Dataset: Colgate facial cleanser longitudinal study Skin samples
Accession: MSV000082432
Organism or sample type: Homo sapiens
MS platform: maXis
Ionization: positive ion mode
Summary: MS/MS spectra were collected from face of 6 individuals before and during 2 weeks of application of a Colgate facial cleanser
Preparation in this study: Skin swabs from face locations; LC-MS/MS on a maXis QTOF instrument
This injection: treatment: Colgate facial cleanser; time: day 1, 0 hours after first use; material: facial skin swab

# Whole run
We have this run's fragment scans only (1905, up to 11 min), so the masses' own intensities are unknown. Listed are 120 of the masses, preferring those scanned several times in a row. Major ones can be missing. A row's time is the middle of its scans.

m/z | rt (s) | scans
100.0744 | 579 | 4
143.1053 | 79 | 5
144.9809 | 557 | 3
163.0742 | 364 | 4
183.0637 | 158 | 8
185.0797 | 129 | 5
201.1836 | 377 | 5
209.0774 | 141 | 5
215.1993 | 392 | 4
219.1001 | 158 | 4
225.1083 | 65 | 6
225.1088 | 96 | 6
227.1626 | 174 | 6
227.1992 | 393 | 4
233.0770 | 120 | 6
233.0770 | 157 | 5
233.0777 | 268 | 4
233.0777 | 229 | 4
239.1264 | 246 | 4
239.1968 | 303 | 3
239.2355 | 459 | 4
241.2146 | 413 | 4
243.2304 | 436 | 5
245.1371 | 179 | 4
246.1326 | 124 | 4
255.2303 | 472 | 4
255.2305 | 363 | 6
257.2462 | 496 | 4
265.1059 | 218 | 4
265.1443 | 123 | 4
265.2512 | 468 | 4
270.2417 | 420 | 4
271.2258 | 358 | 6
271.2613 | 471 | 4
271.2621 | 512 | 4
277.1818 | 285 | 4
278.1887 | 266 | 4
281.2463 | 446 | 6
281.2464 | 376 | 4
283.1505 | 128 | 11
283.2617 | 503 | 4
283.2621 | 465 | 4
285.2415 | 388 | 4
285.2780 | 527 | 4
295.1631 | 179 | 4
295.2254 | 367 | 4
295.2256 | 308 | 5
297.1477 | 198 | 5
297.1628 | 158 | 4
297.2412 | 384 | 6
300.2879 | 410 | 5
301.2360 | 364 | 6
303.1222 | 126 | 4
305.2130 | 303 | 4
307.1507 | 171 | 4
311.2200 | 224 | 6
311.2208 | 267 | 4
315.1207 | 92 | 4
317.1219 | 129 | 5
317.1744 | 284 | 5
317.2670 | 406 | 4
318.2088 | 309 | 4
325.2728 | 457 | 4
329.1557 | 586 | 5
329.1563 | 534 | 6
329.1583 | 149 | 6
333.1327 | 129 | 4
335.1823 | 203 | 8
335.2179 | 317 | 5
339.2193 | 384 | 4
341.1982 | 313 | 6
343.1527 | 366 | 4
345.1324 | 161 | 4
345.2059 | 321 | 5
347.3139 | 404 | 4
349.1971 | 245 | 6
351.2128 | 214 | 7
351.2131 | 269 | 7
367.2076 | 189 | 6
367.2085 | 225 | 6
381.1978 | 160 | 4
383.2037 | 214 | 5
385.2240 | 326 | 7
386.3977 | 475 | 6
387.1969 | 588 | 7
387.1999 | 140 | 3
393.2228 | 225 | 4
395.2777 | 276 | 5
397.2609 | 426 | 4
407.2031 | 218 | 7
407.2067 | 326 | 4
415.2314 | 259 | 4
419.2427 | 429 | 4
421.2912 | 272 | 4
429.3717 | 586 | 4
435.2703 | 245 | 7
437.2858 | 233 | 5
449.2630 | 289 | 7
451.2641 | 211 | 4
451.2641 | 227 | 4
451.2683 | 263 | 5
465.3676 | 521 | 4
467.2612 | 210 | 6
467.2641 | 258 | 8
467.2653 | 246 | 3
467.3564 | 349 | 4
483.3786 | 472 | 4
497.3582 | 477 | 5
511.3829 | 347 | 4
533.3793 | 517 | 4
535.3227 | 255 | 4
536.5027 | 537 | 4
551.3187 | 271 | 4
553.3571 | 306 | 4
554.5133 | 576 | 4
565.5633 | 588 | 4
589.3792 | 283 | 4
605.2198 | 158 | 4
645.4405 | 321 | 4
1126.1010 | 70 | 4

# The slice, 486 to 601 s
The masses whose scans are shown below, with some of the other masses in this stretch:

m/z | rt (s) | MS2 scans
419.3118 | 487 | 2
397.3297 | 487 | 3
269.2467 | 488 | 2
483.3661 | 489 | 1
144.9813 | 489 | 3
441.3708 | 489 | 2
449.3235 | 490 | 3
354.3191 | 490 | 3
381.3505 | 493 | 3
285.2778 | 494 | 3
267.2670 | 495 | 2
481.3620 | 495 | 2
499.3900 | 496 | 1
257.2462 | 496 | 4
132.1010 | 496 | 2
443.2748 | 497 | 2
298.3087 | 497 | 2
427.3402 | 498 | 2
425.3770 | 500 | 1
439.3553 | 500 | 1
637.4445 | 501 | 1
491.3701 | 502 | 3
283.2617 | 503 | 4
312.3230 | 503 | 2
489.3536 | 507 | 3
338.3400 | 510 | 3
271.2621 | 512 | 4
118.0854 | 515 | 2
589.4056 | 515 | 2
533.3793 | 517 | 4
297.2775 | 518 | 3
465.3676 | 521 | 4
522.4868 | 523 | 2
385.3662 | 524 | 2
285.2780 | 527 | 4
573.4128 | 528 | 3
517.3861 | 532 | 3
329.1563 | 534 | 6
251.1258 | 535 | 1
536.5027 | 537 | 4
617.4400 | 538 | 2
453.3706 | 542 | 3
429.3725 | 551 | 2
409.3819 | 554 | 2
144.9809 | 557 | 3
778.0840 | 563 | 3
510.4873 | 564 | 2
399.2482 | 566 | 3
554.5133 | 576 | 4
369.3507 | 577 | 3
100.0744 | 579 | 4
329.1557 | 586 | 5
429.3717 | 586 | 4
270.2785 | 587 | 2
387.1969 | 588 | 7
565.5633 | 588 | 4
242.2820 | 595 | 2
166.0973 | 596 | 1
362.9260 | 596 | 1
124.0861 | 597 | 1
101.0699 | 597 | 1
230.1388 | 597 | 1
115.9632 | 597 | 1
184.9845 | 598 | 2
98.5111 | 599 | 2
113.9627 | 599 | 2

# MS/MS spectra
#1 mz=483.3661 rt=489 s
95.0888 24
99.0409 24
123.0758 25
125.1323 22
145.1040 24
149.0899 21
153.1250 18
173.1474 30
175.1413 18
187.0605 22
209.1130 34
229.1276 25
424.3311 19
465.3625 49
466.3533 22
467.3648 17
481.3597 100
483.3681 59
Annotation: Tentative composition C28H51O6+. A better scan would help confirm this. Some main peaks are unassigned, so the spectrum may be mixed.

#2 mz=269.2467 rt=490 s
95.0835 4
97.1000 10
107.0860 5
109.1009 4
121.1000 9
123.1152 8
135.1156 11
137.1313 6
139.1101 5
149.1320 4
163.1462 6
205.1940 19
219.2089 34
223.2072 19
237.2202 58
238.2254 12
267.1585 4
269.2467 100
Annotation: Tentatively the lipid FA 16:1 methyl ester (C17H32O2, [M+H]+).
Assigned peaks:
- 269.2467: precursor
- 237.2202: C16H29O+ (loss of CH4O)
- 219.2089: C16H27+
- 205.1940: C15H25+
- 139.1101: C9H15O+
- 137.1313: C10H17+
- 135.1156: C10H15+
- 123.1152: C9H15+
- 121.1000: C9H13+
- 109.1009: C8H13+
- 107.0860: C8H11+
- 97.1000: C7H13+

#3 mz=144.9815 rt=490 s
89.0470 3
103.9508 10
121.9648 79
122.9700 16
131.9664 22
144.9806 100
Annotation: Reads as inorganic or metal-containing ion.

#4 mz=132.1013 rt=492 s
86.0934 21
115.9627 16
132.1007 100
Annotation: The ion is C6H14NO2+. A better scan would help confirm this.

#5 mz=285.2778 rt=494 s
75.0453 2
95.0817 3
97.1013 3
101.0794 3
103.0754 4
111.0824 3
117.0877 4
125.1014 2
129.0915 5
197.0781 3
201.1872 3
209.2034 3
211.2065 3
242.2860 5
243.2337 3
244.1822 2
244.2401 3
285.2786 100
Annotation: Tentative composition C18H37O2+.

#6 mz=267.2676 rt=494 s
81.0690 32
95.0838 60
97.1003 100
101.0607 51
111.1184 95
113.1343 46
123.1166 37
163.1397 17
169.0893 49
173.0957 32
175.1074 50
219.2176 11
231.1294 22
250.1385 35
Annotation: Tentative composition C18H35O+.

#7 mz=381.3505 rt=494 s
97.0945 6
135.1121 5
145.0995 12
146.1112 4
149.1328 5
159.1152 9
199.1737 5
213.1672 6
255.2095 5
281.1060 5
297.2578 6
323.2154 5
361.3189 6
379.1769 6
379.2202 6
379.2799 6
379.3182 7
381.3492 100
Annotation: Tentative composition C28H45+. A better scan would help confirm this.

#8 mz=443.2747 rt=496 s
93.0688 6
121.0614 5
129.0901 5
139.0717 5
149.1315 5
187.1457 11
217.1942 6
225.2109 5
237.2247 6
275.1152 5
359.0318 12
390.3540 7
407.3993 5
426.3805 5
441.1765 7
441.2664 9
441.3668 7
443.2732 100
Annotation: Tentative composition C25H40NaO5+. Another ion of the same compound would help confirm this.

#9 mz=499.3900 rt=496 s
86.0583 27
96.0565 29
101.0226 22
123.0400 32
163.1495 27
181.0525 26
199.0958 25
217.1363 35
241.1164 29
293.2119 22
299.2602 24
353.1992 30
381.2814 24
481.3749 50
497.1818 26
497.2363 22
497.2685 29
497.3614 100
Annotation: By mass alone: 101.0226 C4H5O3+.

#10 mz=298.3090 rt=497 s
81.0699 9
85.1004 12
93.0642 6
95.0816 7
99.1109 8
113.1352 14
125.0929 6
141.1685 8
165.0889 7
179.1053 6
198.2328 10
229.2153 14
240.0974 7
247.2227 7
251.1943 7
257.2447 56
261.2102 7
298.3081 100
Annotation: Tentative composition C19H40NO+.

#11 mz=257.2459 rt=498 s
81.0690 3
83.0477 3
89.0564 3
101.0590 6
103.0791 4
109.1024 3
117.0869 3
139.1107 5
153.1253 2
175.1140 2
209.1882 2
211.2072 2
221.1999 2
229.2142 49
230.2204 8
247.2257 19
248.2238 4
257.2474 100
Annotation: [M+H]+ of C16H32O2; a weak lead is Ethyl myristate, CCCCCCCCCCCCCC(=O)OCC or something close to it. Class: Fatty Acyls.
Assigned peaks:
- 257.2474: precursor
- 229.2142: C14H29O2+ (loss of C2H4)
- 209.1882: C14H25O+
- 139.1107: C9H15O+
- 101.0590: C5H9O2+
- 83.0477: C5H7O+
- 81.0690: C6H9+

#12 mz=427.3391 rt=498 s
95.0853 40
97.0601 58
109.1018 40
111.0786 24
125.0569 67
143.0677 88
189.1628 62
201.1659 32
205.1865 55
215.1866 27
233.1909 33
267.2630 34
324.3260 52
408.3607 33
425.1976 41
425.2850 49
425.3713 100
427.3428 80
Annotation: By mass alone: 95.0853 C7H11+.

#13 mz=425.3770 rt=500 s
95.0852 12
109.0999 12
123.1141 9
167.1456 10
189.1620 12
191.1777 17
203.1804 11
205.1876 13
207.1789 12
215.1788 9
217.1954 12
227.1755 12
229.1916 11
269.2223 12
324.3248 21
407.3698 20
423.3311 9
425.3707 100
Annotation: By mass alone: 109.0999 C8H13+, 95.0852 C7H11+.

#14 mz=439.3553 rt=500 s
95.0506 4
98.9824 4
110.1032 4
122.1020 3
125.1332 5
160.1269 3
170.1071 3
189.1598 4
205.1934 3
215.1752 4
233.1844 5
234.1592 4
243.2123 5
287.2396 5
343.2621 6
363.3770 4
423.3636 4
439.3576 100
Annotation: Tentative composition C30H47O2+.

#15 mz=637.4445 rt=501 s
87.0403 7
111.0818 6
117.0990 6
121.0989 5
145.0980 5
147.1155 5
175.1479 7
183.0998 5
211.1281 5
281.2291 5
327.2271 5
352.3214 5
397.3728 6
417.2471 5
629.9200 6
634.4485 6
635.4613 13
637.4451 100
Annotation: Tentative composition C40H61O6+.

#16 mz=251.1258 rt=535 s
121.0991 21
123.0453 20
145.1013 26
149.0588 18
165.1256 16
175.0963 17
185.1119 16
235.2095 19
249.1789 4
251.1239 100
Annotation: Neutral losses: C3H2O3 to 165.1256.

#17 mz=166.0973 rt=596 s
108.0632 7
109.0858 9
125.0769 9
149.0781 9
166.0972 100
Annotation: Tentative composition C8H12N3O+. A better scan would help confirm this.

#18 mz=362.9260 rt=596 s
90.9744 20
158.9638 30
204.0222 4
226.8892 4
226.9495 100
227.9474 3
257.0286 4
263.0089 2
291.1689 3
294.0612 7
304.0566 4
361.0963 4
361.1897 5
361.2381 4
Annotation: Reads as salt cluster ion.

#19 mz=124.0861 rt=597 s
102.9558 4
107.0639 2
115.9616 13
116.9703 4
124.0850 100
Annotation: Tentative composition C6H10N3+. A better scan would help confirm this.

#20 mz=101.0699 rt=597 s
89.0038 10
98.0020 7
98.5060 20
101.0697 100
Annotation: Tentative composition C4H9N2O+. A better scan would help confirm this.

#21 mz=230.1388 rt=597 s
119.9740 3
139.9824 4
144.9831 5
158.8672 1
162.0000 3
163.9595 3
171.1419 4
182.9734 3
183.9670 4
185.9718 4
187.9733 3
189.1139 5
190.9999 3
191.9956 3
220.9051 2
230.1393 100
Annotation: Tentative composition C12H16N5+. Another ion of the same compound would help confirm this.

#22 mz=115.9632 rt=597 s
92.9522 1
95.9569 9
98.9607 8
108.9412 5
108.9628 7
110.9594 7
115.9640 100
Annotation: Reads as inorganic or metal-containing ion. A better scan would help confirm this.

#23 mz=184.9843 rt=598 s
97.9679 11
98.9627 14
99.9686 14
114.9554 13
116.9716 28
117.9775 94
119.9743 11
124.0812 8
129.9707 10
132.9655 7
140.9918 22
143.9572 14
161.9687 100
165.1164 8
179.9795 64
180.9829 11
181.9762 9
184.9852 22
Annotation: Reads as inorganic or metal-containing ion.

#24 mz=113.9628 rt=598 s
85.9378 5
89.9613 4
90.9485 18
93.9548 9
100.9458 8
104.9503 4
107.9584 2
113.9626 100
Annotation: Likely iron adduct ion: FeC2H4NO+. A better scan would help confirm this.

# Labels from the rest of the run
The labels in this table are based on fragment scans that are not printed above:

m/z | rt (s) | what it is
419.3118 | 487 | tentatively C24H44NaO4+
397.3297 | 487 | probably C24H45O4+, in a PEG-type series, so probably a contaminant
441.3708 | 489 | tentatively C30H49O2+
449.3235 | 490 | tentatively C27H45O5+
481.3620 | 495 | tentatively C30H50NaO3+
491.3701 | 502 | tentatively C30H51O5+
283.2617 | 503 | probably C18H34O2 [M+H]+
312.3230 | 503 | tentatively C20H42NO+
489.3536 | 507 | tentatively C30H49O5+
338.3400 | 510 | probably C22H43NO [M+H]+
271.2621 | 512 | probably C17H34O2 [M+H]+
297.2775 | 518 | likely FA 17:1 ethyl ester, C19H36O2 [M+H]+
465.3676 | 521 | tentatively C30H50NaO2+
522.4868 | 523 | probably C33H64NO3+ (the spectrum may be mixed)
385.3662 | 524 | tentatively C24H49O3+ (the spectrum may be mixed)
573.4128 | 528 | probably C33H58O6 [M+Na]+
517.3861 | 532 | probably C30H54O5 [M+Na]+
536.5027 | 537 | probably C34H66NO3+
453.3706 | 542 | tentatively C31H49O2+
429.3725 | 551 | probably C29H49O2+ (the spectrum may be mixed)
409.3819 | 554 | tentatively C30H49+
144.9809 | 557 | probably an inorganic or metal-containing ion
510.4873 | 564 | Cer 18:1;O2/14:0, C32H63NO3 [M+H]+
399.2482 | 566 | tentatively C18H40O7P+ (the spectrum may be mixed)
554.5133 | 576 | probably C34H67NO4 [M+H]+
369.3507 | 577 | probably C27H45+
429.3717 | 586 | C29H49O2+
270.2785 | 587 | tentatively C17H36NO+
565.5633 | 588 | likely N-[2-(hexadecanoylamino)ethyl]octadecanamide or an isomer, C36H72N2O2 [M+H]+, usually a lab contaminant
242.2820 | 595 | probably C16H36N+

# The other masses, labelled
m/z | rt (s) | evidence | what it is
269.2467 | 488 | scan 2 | tentatively FA 16:1 methyl ester, C17H32O2 [M+H]+
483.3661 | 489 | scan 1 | tentatively C28H51O6+ (the spectrum may be mixed)
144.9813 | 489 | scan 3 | probably an inorganic or metal-containing ion
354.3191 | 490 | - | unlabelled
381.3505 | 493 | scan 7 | tentatively C28H45+
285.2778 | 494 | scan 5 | tentatively C18H37O2+
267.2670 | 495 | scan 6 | tentatively C18H35O+
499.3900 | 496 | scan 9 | unlabelled
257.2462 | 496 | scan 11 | tentatively Ethyl myristate or an isomer, C16H32O2 [M+H]+
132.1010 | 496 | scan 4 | probably C6H14NO2+
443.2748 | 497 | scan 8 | tentatively C25H40NaO5+
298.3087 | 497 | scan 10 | tentatively C19H40NO+
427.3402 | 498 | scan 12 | unlabelled
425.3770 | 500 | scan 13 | unlabelled
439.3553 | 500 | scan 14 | tentatively C30H47O2+
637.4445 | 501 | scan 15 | tentatively C40H61O6+
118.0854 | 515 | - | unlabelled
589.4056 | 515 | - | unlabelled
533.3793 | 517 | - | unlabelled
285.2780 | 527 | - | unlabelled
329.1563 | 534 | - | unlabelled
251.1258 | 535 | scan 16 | unlabelled
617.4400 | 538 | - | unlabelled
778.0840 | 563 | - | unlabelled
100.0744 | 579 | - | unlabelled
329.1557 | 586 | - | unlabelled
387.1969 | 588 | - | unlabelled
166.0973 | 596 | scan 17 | tentatively C8H12N3O+
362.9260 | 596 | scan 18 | probably a salt cluster ion
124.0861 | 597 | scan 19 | tentatively C6H10N3+
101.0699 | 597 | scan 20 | tentatively C4H9N2O+
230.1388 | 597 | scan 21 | tentatively C12H16N5+
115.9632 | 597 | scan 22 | probably an inorganic or metal-containing ion
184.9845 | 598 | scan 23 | probably an inorganic or metal-containing ion
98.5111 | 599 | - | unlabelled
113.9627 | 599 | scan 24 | probably an iron adduct ion